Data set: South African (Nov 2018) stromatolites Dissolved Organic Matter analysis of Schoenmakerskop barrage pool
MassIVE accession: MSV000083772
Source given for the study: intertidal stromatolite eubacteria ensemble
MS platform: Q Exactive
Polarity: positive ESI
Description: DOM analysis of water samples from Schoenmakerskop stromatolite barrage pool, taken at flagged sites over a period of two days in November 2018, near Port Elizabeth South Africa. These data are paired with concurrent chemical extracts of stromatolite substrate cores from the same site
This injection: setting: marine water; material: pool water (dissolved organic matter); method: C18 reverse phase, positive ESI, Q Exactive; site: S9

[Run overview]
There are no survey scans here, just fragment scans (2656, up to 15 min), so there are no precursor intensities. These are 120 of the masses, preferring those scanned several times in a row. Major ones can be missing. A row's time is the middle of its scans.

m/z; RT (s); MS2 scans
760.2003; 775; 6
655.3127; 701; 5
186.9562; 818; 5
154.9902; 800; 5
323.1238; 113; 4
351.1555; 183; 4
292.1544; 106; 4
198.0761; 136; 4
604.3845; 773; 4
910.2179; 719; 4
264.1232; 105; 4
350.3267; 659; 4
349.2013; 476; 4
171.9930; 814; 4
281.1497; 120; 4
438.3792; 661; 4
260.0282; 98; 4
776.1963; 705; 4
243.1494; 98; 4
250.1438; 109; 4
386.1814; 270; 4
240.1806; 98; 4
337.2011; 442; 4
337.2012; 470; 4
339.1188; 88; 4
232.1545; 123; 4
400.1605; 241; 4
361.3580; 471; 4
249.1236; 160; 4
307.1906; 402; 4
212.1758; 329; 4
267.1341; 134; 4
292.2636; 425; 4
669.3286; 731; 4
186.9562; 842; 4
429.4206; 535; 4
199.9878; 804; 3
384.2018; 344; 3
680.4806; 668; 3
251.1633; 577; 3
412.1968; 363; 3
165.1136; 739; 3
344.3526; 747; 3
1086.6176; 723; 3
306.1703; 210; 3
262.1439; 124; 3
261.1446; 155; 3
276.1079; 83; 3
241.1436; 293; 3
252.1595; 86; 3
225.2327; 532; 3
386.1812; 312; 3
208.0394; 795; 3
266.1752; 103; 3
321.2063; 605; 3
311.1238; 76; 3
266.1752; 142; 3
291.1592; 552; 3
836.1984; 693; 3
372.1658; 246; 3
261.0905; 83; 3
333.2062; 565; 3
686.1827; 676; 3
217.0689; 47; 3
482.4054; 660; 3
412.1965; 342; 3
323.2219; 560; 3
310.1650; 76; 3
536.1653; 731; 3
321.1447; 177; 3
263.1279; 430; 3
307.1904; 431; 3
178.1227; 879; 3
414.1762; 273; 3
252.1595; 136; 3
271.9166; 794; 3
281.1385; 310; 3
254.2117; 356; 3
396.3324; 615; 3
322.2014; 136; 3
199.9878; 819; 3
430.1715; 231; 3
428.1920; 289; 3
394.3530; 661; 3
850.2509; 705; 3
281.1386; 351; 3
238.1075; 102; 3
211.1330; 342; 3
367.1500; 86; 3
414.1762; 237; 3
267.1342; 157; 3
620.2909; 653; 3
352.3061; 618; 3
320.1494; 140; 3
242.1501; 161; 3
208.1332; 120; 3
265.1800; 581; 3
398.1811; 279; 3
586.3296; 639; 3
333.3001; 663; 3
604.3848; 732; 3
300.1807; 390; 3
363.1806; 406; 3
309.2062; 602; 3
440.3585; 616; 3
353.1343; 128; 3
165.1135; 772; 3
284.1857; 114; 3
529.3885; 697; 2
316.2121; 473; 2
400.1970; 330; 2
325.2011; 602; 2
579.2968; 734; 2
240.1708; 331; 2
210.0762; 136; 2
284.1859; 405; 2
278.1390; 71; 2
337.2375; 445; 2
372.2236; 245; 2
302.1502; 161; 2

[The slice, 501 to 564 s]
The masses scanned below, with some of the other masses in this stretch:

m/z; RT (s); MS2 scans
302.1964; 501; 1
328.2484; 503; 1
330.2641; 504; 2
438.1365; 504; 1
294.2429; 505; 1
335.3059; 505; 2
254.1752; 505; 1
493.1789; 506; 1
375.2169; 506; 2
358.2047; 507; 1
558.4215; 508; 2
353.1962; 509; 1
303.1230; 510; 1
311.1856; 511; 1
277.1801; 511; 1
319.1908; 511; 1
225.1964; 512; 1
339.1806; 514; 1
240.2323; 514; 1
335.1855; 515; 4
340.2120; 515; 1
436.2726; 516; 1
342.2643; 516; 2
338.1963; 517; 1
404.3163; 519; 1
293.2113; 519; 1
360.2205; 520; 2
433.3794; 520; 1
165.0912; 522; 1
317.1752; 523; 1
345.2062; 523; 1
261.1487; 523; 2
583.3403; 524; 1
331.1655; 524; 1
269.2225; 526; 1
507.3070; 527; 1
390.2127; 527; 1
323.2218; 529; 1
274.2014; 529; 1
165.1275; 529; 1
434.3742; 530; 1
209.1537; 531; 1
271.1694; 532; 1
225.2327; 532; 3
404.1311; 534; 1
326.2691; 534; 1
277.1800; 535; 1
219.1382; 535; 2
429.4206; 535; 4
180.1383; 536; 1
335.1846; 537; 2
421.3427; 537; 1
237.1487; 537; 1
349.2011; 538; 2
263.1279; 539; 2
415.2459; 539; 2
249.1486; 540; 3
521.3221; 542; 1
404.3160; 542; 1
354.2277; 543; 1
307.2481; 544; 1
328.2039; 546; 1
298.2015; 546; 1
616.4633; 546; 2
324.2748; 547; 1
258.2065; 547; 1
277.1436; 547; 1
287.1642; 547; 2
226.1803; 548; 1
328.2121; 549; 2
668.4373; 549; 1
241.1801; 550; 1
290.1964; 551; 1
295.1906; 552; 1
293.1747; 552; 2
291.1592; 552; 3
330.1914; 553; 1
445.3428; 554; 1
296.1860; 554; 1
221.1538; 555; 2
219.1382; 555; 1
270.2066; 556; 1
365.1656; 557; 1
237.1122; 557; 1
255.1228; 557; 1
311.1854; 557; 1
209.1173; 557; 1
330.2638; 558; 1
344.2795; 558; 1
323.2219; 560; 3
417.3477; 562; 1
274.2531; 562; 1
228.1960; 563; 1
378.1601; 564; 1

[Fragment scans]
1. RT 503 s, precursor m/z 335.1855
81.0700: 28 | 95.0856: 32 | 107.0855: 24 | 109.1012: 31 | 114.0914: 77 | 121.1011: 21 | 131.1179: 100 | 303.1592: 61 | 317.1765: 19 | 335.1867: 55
The ion is C19H27O5+. (p = 0.99).
Annotated peaks: 81.0700 C6H9+; 95.0856 C7H11+; 107.0855 C8H11+; 109.1012 C8H13+; 121.1011 C9H13+; 303.1592 C18H23O4+ loss of CH4O; 335.1867 precursor

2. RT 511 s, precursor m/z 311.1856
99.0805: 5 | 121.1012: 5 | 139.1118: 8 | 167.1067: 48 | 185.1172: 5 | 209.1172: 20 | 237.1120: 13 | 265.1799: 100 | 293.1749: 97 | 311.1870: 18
Ion C17H27O5+, likely [M+H]+ of C17H26O5; structure open. A better scan would help confirm this. (p = 0.81).
Annotated peaks: 99.0805 C6H11O+; 121.1012 C9H13+; 139.1118 C9H15O+; 167.1067 C10H15O2+; 185.1172 C10H17O3+; 209.1172 C12H17O3+; 237.1120 C13H17O4+ loss of C4H10O; 265.1799 C16H25O3+ loss of CH2O2; 293.1749 C17H25O4+ loss of H2O; 311.1870 precursor

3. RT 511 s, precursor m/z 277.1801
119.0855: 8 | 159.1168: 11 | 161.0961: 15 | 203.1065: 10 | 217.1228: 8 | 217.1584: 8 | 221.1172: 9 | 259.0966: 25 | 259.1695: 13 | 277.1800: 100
The ion is C17H25O3+. (p = 1.00).
Annotated peaks: 119.0855 C9H11+; 159.1168 C12H15+; 161.0961 C11H13O+; 203.1065 C13H15O2+ loss of C4H10O; 217.1228 C14H17O2+ loss of C3H8O; 217.1584 C15H21O+ loss of C2H4O2; 221.1172 C13H17O3+ loss of C4H8; 259.1695 C17H23O2+ loss of H2O; 277.1800 precursor

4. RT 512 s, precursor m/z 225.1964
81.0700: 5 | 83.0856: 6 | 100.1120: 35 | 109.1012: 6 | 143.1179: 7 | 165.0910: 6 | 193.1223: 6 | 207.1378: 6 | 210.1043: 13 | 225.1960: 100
Tentatively Dicyclohexylurea, O=C(NC1CCCCC1)NC1CCCCC1 (C13H24N2O, [M+H]+). (p = 0.69).
Annotated peaks: 81.0700 C6H9+; 83.0856 C6H11+; 100.1120 C6H14N+; 109.1012 C8H13+; 143.1179 C7H15N2O+ loss of C6H10; 225.1960 precursor
Possible structures for C13H24N2O [M+H]+ (probability): Dicyclohexylurea, O=C(NC1CCCCC1)NC1CCCCC1, p=0.69; other, p=0.31

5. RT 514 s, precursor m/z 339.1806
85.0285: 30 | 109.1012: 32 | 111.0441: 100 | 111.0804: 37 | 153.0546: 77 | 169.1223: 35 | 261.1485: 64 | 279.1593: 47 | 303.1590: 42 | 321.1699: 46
The ion is C18H27O6+. (p = 1.00).
Annotated peaks: 85.0285 C4H5O2+; 109.1012 C8H13+; 111.0441 C6H7O2+; 111.0804 C7H11O+; 153.0546 C8H9O3+; 169.1223 C10H17O2+; 261.1485 C16H21O3+ loss of C2H6O3; 279.1593 C16H23O4+ loss of C2H4O2; 303.1590 C18H23O4+ loss of 2 H2O; 321.1699 C18H25O5+ loss of H2O

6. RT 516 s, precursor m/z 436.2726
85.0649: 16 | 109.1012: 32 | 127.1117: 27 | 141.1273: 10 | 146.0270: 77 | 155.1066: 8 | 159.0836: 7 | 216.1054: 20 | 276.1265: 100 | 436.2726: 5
Ion C21H42NO6S+, likely [M+H]+ of C21H41NO6S; structure open. (p = 0.84).
Annotated peaks: 85.0649 C5H9O+; 109.1012 C8H13+; 127.1117 C8H15O+; 141.1273 C9H17O+; 146.0270 C5H8NO2S+; 155.1066 C9H15O2+; 159.0836 C8H15OS+; 216.1054 C10H18NO2S+; 276.1265 C12H22NO4S+; 436.2726 precursor

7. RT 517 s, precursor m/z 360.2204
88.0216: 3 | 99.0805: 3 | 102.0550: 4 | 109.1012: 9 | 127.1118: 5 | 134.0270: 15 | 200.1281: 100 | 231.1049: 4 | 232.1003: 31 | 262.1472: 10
Ion formula probably C18H34NO4S+. (p = 0.67).
Annotated peaks: 102.0550 C4H8NO2+; 109.1012 C8H13+; 127.1118 C8H15O+; 134.0270 C4H8NO2S+; 200.1281 C10H18NO3+; 231.1049 C11H19O3S+; 232.1003 C10H18NO3S+; 262.1472 C12H24NO3S+ loss of C6H10O

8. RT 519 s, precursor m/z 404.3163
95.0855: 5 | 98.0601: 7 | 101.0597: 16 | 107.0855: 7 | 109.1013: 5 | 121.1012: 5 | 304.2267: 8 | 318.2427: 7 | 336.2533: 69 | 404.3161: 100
The ion is C25H42NO3+. (p = 0.97).
Annotated peaks: 95.0855 C7H11+; 98.0601 C5H8NO+; 101.0597 C5H9O2+; 107.0855 C8H11+; 109.1013 C8H13+; 121.1012 C9H13+; 304.2267 C19H30NO2+; 318.2427 C20H32NO2+ loss of C5H10O; 336.2533 C20H34NO3+ loss of C5H8; 404.3161 precursor

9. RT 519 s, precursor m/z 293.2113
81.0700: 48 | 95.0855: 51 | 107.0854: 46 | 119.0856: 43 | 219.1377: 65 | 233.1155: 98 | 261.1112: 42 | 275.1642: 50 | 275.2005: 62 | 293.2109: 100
The ion is C18H29O3+. (p = 1.00).
Annotated peaks: 81.0700 C6H9+; 95.0855 C7H11+; 107.0854 C8H11+; 119.0856 C9H11+; 219.1377 C14H19O2+ loss of C4H10O; 275.2005 C18H27O2+ loss of H2O; 293.2109 precursor

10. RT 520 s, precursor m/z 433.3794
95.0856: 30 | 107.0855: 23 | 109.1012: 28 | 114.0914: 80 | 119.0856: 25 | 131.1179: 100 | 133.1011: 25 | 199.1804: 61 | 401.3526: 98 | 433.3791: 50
Ion C27H49N2O2+, likely [M+H]+ of C27H48N2O2; structure open. (p = 0.86).
Annotated peaks: 95.0856 C7H11+; 107.0855 C8H11+; 109.1012 C8H13+; 114.0914 C6H12NO+; 119.0856 C9H11+; 131.1179 C6H15N2O+; 133.1011 C10H13+; 199.1804 C11H23N2O+; 401.3526 C26H45N2O+ loss of CH4O; 433.3791 precursor

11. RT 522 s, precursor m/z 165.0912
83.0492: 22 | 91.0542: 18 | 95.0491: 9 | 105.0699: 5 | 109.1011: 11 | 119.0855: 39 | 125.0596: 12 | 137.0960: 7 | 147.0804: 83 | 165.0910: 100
The ion is C10H13O2+. (p = 1.00).
Annotated peaks: 83.0492 C5H7O+ loss of C5H6O; 91.0542 C7H7+ loss of C3H6O2; 95.0491 C6H7O+ loss of C4H6O; 105.0699 C8H9+ loss of C2H4O2; 109.1011 C8H13+ loss of C2O2; 119.0855 C9H11+ loss of CH2O2; 125.0596 C7H9O2+ loss of C3H4; 137.0960 C9H13O+ loss of CO; 147.0804 C10H11O+ loss of H2O; 165.0910 precursor

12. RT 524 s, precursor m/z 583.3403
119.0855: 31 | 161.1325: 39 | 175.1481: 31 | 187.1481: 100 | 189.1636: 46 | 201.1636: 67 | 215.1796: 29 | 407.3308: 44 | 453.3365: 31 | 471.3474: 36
Low-mass fragments fit 161.1325 C12H17+, 119.0855 C9H11+. Tentative formulas, best first: C31H52O8P+ 0.49. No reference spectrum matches.

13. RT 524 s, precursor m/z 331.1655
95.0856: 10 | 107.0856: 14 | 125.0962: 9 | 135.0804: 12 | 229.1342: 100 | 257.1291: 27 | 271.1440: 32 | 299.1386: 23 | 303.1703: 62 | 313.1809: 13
Ion C18H23N2O4+, likely [M+H]+ of C18H22N2O4; structure open. (p = 0.73).
Annotated peaks: 95.0856 C7H11+; 107.0856 C8H11+; 125.0962 C8H13O+; 135.0804 C9H11O+; 229.1342 C14H17N2O+; 257.1291 C15H17N2O2+ loss of C3H6O2; 271.1440 C16H19N2O2+ loss of C2H4O2; 299.1386 C17H19N2O3+ loss of CH4O; 303.1703 C17H23N2O3+ loss of CO
Possible structures for C18H22N2O4 [M+H]+ (probability): CCC1=C(C)C(=O)NC1=Cc1[nH]c(C=O)c(CCC(=O)OC)c1C, p=0.22; CCC1=C(C)C(=Cc2[nH]c(C=O)c(CCC(=O)OC)c2C)NC1=O, p=0.11; other, p=0.67

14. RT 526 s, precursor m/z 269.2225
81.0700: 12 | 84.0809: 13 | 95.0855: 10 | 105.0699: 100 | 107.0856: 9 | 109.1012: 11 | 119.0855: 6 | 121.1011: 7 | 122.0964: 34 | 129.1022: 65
Ion formula probably C15H29N2O2+. (p = 0.52).
Annotated peaks: 81.0700 C6H9+; 84.0809 C5H10N+; 95.0855 C7H11+; 105.0699 C8H9+; 107.0856 C8H11+; 109.1012 C8H13+; 119.0855 C9H11+; 121.1011 C9H13+; 122.0964 C8H12N+; 129.1022 C6H13N2O+

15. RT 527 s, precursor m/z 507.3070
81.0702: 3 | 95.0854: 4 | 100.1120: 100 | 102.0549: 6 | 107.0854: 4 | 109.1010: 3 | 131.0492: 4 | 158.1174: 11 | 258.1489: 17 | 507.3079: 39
Tentative formulas, best first: C27H43N2O7+ 0.72. Assuming C27H43N2O7+: peaks explained: 258.1489 C16H20NO2+, 158.1174 C8H16NO2+, 131.0492 C9H7O+, 102.0549 C4H8NO2+, 100.1120 C6H14N+. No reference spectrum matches.

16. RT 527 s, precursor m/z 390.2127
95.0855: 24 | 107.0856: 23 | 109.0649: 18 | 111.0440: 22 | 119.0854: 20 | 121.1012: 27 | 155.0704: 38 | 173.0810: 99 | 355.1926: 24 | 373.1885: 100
Ion C18H32NO8+, likely [M+NH4]+ of C18H28O8; structure open. (p = 0.90).
Annotated peaks: 95.0855 C7H11+; 107.0856 C8H11+; 109.0649 C7H9O+; 111.0440 C6H7O2+; 119.0854 C9H11+; 121.1012 C9H13+; 155.0704 C8H11O3+; 173.0810 C8H13O4+

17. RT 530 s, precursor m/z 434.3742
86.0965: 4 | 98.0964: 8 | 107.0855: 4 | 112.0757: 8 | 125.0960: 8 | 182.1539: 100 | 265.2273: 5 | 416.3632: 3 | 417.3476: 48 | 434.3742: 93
Ion C26H48N3O2+, likely [M+H]+ of C26H47N3O2; structure open. (p = 0.86).
Annotated peaks: 86.0965 C5H12N+; 98.0964 C6H12N+; 112.0757 C6H10NO+; 125.0960 C8H13O+; 182.1539 C11H20NO+; 265.2273 C16H29N2O+; 417.3476 C26H45N2O2+ loss of NH3; 434.3742 precursor

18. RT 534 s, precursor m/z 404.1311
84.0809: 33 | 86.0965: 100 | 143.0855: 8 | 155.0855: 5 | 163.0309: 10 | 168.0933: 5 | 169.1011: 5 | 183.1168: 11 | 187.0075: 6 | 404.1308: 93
Low-mass fragments fit 143.0855 C11H11+, 86.0965 C5H12N+, 84.0809 C5H10N+. No confident formula. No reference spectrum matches.

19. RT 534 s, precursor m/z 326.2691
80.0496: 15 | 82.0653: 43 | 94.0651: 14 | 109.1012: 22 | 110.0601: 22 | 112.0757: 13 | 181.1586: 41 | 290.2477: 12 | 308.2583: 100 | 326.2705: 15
The ion is C19H36NO3+. (p = 0.99).
Annotated peaks: 80.0496 C5H6N+; 82.0653 C5H8N+; 94.0651 C6H8N+; 109.1012 C8H13+; 110.0601 C6H8NO+; 112.0757 C6H10NO+; 181.1586 C12H21O+; 290.2477 C19H32NO+ loss of 2 H2O; 308.2583 C19H34NO2+ loss of H2O; 326.2705 precursor

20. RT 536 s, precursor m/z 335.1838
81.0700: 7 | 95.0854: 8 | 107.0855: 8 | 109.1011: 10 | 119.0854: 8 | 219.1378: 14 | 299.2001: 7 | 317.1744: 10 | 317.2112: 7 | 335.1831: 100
Ion C17H28NaO5+, likely [M+Na]+ of C17H28O5; structure open. Another ion of the same compound would help confirm this. (p = 0.80).
Annotated peaks: 81.0700 C6H9+; 95.0854 C7H11+; 107.0855 C8H11+; 109.1011 C8H13+; 119.0854 C9H11+; 219.1378 C14H19O2+; 335.1831 precursor

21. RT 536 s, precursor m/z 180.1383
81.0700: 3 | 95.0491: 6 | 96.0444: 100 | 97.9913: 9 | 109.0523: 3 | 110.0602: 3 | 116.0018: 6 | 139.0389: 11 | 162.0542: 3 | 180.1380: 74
The ion is C11H18NO+. (p = 1.00).
Annotated peaks: 95.0491 C6H7O+ loss of C5H11N; 96.0444 C5H6NO+ loss of C6H12; 180.1380 precursor

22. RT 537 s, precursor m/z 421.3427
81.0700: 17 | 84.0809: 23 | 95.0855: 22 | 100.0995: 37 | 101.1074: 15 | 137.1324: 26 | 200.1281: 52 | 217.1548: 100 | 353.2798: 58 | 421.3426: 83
Ion formula probably C25H45N2O3+. (p = 0.52).
Annotated peaks: 81.0700 C6H9+; 84.0809 C5H10N+; 95.0855 C7H11+; 101.1074 C5H13N2+; 137.1324 C10H17+; 200.1281 C10H18NO3+; 217.1548 C10H21N2O3+; 353.2798 C20H37N2O3+ loss of C5H8; 421.3426 precursor

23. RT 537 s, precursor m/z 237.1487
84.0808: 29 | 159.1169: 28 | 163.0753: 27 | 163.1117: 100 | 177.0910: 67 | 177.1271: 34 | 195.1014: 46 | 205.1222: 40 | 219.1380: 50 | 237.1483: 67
Neutral losses: H2O to 219.1380, CH4O to 205.1222, C3H6 to 195.1014, C2H4O2 to 177.1271. Low-mass fragments fit 163.1117 C11H15O+, 159.1169 C12H15+, 84.0808 C5H10N+. No confident formula. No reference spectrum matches.

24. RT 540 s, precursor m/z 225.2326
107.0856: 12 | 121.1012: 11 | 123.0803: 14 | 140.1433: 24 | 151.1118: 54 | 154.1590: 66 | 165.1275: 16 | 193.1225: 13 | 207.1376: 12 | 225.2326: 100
Ion C14H29N2+, likely [M+H]+ of C14H28N2; structure open. (p = 0.80).
Annotated peaks: 107.0856 C8H11+; 121.1012 C9H13+; 140.1433 C9H18N+ loss of C5H11N; 154.1590 C10H20N+ loss of C4H9N; 225.2326 precursor

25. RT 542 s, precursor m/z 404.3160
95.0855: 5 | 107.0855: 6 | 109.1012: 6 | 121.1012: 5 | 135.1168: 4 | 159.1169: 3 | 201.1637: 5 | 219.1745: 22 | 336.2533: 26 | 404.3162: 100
The ion is C25H42NO3+. (p = 0.99).
Annotated peaks: 95.0855 C7H11+; 107.0855 C8H11+; 109.1012 C8H13+; 121.1012 C9H13+; 135.1168 C10H15+; 159.1169 C12H15+; 201.1637 C15H21+; 219.1745 C15H23O+; 336.2533 C20H34NO3+ loss of C5H8; 404.3162 precursor

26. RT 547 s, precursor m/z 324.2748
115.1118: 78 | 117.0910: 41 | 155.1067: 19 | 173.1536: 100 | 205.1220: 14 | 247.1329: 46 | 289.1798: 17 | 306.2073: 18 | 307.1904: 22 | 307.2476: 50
Ion C16H38NO5+, likely [M+NH4]+ of C16H34O5; structure open. (p = 0.96). Class: Organooxygen compounds.
Annotated peaks: 115.1118 C7H15O+; 117.0910 C6H13O2+; 155.1067 C9H15O2+; 173.1536 C10H21O2+; 307.2476 C16H35O5+ loss of NH3
Possible structures for C16H34O5 [M+NH4]+ (probability): CCCCOCC(C)OCC(C)OCC(C)OCC(C)O, p=0.09; 3-[3-[3-(3-butoxypropoxy)propoxy]propoxy]propan-1-ol, CCCCOCCCOCCCOCCCOCCCO, p=0.08; other, p=0.83

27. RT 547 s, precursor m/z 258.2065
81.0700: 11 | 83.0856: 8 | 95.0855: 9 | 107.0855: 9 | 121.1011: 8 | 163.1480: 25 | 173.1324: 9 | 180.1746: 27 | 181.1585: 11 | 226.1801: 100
Ion C14H28NO3+, likely [M+H]+ of C14H27NO3; structure open. (p = 0.99). Class: Fatty Acyls.
Annotated peaks: 81.0700 C6H9+; 83.0856 C6H11+; 95.0855 C7H11+; 107.0855 C8H11+; 121.1011 C9H13+; 163.1480 C12H19+; 173.1324 C13H17+; 180.1746 C12H22N+ loss of C2H6O3; 181.1585 C12H21O+ loss of C2H7NO2; 226.1801 C13H24NO2+ loss of CH4O
Possible structures for C14H27NO3 [M+H]+ (probability): COC(=O)CCCCCCCCCCCC(N)=O (in silico), p=0.09; 14-amino-14-oxotetradecanoic acid, NC(=O)CCCCCCCCCCCCC(=O)O (in silico), p=0.03; other, p=0.88

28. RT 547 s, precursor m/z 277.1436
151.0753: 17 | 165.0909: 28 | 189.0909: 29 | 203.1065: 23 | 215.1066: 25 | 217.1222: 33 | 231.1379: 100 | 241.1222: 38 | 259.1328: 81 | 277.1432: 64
The ion is C16H21O4+. (p = 1.00).
Annotated peaks: 151.0753 C9H11O2+; 165.0909 C10H13O2+; 189.0909 C12H13O2+ loss of C4H8O2; 203.1065 C13H15O2+ loss of C3H6O2; 215.1066 C14H15O2+ loss of C2H6O2; 217.1222 C14H17O2+ loss of C2H4O2; 231.1379 C15H19O2+ loss of CH2O2; 241.1222 C16H17O2+ loss of 2 H2O; 259.1328 C16H19O3+ loss of H2O; 277.1432 precursor

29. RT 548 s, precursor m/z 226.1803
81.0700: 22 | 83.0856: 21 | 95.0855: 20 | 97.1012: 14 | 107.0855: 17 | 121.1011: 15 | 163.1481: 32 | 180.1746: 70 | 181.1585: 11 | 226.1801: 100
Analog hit: Brassylic acid | O=C(O)CCCCCCCCCCCC(=O)O | [M+H-H2O]+ | delta -0.9840 | +HN -O. That gives C13H24NO2+. Reads as O replaced by NH (such as acid to amide). The link is tentative.
Annotated peaks: 81.0700 C6H9+; 83.0856 C6H11+; 95.0855 C7H11+; 97.1012 C7H13+; 107.0855 C8H11+; 121.1011 C9H13+; 163.1481 C12H19+ loss of CH5NO2; 180.1746 C12H22N+ loss of CH2O2; 181.1585 C12H21O+ loss of CH3NO; 226.1801 precursor

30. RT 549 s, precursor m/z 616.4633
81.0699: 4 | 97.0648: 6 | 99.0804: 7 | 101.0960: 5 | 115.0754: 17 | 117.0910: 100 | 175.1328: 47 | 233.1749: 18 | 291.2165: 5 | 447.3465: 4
PPG (10), CC(O)COC(C)COC(C)COC(C)COC(C)COC(C)COC(C)COC(C)COC(C)COC(C)CO or a close isomer (C30H62O11, [M+NH4]+). (p = 0.93). Class: Organooxygen compounds.
Annotated peaks: 97.0648 C6H9O+; 99.0804 C6H11O+; 101.0960 C6H13O+; 115.0754 C6H11O2+; 117.0910 C6H13O2+; 175.1328 C9H19O3+; 233.1749 C12H25O4+; 291.2165 C15H31O5+
Possible structures for C30H62O11 [M+NH4]+ (probability): PPG (10), CC(O)COC(C)COC(C)COC(C)COC(C)COC(C)COC(C)COC(C)COC(C)COC(C)CO, p=0.47; CC(O)COC(C)COC(C)COC(C)COC(C)COCC(C)OCC(C)OCC(C)OCC(C)OCC(C)O, p=0.10; other, p=0.43

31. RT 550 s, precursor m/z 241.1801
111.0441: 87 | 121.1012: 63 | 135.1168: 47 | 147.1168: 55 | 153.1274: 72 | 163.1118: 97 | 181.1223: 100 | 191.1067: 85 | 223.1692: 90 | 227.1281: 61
The ion is C14H25O3+. (p = 0.98).
Annotated peaks: 111.0441 C6H7O2+; 121.1012 C9H13+; 135.1168 C10H15+; 147.1168 C11H15+; 153.1274 C10H17O+ loss of C4H8O2; 163.1118 C11H15O+; 181.1223 C11H17O2+ loss of C3H8O; 223.1692 C14H23O2+ loss of H2O

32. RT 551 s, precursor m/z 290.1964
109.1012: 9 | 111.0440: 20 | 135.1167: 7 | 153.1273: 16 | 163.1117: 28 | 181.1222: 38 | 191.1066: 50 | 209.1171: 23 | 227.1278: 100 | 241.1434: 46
Level 3: related to the [M+NH4]+ ion of 4-Oxododecanedioic acid, O=C(O)CCCCCCCC(=O)CCC(=O)O, with +C2H4 (+28.0313 Da). Ion C14H28NO5+, neutral C14H24O5. The scaffold is a hypothesis.
Annotated peaks: 109.1012 C8H13+; 111.0440 C6H7O2+; 135.1167 C10H15+; 153.1273 C10H17O+; 163.1117 C11H15O+; 181.1222 C11H17O2+; 191.1066 C12H15O2+; 209.1171 C12H17O3+; 227.1278 C12H19O4+

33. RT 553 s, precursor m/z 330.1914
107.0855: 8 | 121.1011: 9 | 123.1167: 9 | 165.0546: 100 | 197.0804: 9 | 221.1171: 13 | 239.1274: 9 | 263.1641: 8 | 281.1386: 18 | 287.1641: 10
Ion C16H28NO6+, likely [M+NH4]+ of C16H24O6; structure open. (p = 0.98).
Annotated peaks: 107.0855 C8H11+; 121.1011 C9H13+; 123.1167 C9H15+; 165.0546 C9H9O3+; 197.0804 C10H13O4+; 221.1171 C13H17O3+; 239.1274 C13H19O4+ loss of C3H9NO2; 281.1386 C15H21O5+
Possible structures for C16H24O6 [M+NH4]+ (probability): Murranofuran A, CCC(C)(C(=O)OC)C(=O)C1=COC(OC)C1C(C)C(C)=O, p=0.11; other, p=0.89

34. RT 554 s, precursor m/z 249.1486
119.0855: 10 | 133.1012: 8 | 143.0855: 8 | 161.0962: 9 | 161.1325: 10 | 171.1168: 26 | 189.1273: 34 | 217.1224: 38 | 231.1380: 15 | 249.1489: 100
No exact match. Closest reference: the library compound, CC1C(=O)OC2C1CCC1(C)C(=O)C(=O)C(O)C(C)C21 ([M+H]+ 281.1384), shifted by -31.9898 (-O2). Ion C15H21O3+, neutral C15H20O3. Reads as two oxygens fewer. The scaffold is a hypothesis.
Annotated peaks: 119.0855 C9H11+; 133.1012 C10H13+; 143.0855 C11H11+; 161.0962 C11H13O+ loss of C4H8O2; 161.1325 C12H17+ loss of C3H4O3; 171.1168 C13H15+ loss of C2H6O3; 189.1273 C13H17O+ loss of C2H4O2; 217.1224 C14H17O2+ loss of CH4O; 231.1380 C15H19O2+ loss of H2O; 249.1489 precursor

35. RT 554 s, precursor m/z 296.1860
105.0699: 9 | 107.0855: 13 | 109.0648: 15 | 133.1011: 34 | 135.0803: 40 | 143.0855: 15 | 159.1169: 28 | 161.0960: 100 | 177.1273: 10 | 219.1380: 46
The ion is C16H26NO4+. (p = 1.00).
Annotated peaks: 105.0699 C8H9+; 107.0855 C8H11+; 109.0648 C7H9O+; 133.1011 C10H13+; 135.0803 C9H11O+; 143.0855 C11H11+; 159.1169 C12H15+; 161.0960 C11H13O+; 177.1273 C12H17O+; 219.1380 C14H19O2+ loss of C2H7NO2

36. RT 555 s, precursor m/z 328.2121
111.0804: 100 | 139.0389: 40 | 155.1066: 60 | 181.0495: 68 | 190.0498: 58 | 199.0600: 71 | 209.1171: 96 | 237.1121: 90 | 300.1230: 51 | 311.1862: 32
Ion C17H30NO5+, likely [M+NH4]+ of C17H26O5; structure open. (p = 0.95).
Annotated peaks: 111.0804 C7H11O+; 139.0389 C7H7O3+; 155.1066 C9H15O2+; 199.0600 C9H11O5+; 209.1171 C12H17O3+; 311.1862 C17H27O5+ loss of NH3

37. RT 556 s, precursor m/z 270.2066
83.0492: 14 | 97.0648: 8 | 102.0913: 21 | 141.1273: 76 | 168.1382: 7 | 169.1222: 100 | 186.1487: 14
The ion is C15H28NO3+. (p = 0.99).
Annotated peaks: 83.0492 C5H7O+; 97.0648 C6H9O+; 141.1273 C9H17O+; 168.1382 C10H18NO+; 169.1222 C10H17O2+; 186.1487 C10H20NO2+ loss of C5H8O

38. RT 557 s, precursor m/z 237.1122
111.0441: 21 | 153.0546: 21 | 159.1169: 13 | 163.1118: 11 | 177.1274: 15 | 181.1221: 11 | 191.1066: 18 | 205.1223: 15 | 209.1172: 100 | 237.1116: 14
The ion is C13H17O4+. (p = 0.99).
Annotated peaks: 111.0441 C6H7O2+; 153.0546 C8H9O3+ loss of C5H8O; 159.1169 C12H15+ loss of CH2O4; 163.1118 C11H15O+ loss of C2H2O3; 181.1221 C11H17O2+ loss of C2O2; 191.1066 C12H15O2+ loss of CH2O2; 209.1172 C12H17O3+ loss of CO; 237.1116 precursor

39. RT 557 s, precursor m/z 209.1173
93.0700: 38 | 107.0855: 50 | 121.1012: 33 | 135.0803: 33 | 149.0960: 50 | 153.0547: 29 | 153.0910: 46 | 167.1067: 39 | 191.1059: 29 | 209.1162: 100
The ion is C12H17O3+. (p = 0.99).
Annotated peaks: 93.0700 C7H9+; 107.0855 C8H11+; 121.1012 C9H13+ loss of C3H4O3; 135.0803 C9H11O+ loss of C3H6O2; 149.0960 C10H13O+ loss of C2H4O2; 153.0547 C8H9O3+ loss of C4H8; 153.0910 C9H13O2+ loss of C3H4O; 167.1067 C10H15O2+ loss of C2H2O; 191.1059 C12H15O2+ loss of H2O; 209.1162 precursor

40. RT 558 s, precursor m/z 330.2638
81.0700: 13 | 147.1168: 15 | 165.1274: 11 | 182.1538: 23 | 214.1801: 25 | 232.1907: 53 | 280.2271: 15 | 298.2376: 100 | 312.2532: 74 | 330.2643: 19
Ion C18H36NO4+, likely [M+H]+ of C18H35NO4; structure open. (p = 0.97).
Annotated peaks: 81.0700 C6H9+; 147.1168 C11H15+; 165.1274 C11H17O+; 182.1538 C11H20NO+; 214.1801 C12H24NO2+; 232.1907 C12H26NO3+ loss of C6H10O; 280.2271 C17H30NO2+; 298.2376 C17H32NO3+ loss of CH4O; 312.2532 C18H34NO3+ loss of H2O; 330.2643 precursor

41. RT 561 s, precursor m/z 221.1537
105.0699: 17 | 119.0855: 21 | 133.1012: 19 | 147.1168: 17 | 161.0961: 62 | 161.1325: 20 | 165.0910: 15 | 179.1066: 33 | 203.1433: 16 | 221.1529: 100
The ion is C14H21O2+. (p = 1.00).
Annotated peaks: 105.0699 C8H9+; 119.0855 C9H11+; 133.1012 C10H13+ loss of C4H8O2; 147.1168 C11H15+ loss of C3H6O2; 161.0961 C11H13O+ loss of C3H8O; 161.1325 C12H17+ loss of C2H4O2; 165.0910 C10H13O2+ loss of C4H8; 179.1066 C11H15O2+ loss of C3H6; 203.1433 C14H19O+ loss of H2O; 221.1529 precursor

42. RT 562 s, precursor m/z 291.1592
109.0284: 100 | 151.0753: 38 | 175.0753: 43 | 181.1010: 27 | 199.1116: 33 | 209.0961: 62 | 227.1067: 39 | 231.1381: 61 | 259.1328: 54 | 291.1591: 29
The ion is C17H23O4+. (p = 0.99).
Annotated peaks: 109.0284 C6H5O2+; 151.0753 C9H11O2+; 175.0753 C11H11O2+; 181.1010 C14H13+; 199.1116 C14H15O+ loss of C3H8O3; 209.0961 C15H13O+; 227.1067 C15H15O2+; 231.1381 C15H19O2+ loss of C2H4O2; 259.1328 C16H19O3+ loss of CH4O; 291.1591 precursor

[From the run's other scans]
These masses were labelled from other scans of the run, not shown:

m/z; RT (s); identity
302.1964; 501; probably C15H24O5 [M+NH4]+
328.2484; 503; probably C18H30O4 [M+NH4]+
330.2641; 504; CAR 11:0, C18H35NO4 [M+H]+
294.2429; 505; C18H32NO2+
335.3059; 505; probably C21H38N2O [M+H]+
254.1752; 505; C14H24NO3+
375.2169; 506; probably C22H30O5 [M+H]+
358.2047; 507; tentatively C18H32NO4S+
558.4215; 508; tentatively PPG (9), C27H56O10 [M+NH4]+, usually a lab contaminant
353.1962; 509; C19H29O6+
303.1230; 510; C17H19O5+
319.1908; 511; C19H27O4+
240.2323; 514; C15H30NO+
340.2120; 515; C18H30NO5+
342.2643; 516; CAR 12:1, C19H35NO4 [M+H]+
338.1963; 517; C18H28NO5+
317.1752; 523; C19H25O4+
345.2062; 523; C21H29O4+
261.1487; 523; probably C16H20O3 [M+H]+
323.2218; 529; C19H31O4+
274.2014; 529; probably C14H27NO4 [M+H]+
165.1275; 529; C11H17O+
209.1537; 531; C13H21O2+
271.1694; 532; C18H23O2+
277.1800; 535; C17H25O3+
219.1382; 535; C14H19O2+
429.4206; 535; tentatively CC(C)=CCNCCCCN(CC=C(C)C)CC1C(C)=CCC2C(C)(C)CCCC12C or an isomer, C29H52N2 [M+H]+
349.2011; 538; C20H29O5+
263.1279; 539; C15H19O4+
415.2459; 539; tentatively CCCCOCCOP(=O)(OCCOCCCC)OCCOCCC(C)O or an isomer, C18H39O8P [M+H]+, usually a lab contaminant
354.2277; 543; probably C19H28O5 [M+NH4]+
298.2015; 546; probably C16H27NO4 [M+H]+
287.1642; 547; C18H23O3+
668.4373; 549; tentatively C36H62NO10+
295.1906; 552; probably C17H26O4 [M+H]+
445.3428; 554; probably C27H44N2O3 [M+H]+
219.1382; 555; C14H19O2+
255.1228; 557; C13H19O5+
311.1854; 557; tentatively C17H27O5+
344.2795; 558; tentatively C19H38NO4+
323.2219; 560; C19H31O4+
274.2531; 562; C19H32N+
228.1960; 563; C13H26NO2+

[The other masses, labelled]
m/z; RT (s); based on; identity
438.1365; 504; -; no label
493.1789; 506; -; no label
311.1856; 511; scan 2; probably C17H26O5 [M+H]+
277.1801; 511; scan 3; C17H25O3+
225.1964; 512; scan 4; tentatively Dicyclohexylurea, C13H24N2O [M+H]+, usually a lab contaminant
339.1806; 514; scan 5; C18H27O6+
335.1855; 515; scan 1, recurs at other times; C19H27O5+ (perhaps background, or a peak's tail)
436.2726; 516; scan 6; probably C21H41NO6S [M+H]+
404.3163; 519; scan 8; C25H42NO3+
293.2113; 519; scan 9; C18H29O3+
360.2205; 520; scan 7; tentatively C18H34NO4S+
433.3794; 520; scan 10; probably C27H48N2O2 [M+H]+
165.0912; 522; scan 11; C10H13O2+
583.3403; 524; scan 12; no label
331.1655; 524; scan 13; probably C18H22N2O4 [M+H]+
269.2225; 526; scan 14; tentatively C15H29N2O2+
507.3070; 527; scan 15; no label
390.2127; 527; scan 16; probably C18H28O8 [M+NH4]+
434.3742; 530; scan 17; probably C26H47N3O2 [M+H]+
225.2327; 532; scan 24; probably C14H28N2 [M+H]+
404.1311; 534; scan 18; no label
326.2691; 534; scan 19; C19H36NO3+
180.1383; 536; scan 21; C11H18NO+
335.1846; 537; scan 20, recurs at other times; probably C17H28O5 [M+Na]+ (perhaps background, or a peak's tail)
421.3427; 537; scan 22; tentatively C25H45N2O3+
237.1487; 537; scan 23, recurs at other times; no label (perhaps background, or a peak's tail)
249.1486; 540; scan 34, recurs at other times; probably C15H20O3 [M+H]+ (perhaps background, or a peak's tail)
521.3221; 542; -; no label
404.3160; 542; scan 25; C25H42NO3+
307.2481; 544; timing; probably [M+H]+ of the molecule that gives 324.2748 (C16H34O5)
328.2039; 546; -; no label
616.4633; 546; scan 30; PPG (10) or an isomer, C30H62O11 [M+NH4]+, usually a lab contaminant
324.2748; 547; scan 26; probably C16H34O5 [M+NH4]+
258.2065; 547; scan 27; probably C14H27NO3 [M+H]+
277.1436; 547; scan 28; C16H21O4+
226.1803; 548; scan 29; C13H24NO2+
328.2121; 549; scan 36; probably C17H26O5 [M+NH4]+
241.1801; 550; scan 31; C14H25O3+
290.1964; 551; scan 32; probably C14H24O5 [M+NH4]+
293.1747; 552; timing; probably [M+H-H2O]+ of the molecule that gives 328.2121 (C17H26O5)
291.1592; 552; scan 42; C17H23O4+
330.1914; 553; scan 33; probably C16H24O6 [M+NH4]+
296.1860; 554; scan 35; C16H26NO4+
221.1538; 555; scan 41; C14H21O2+
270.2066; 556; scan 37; C15H28NO3+
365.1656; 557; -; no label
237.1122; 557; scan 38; C13H17O4+
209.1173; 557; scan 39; C12H17O3+
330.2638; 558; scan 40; probably C18H35NO4 [M+H]+
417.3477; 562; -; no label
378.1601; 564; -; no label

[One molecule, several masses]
- At 547 s, 2 masses probably come from one molecule, C16H34O5: 324.2748 [M+NH4]+ and 307.2481 [M+H]+.
- At 549 s, 2 masses probably come from one molecule, C17H26O5: 328.2121 [M+NH4]+ and 293.1747 [M+H-H2O]+.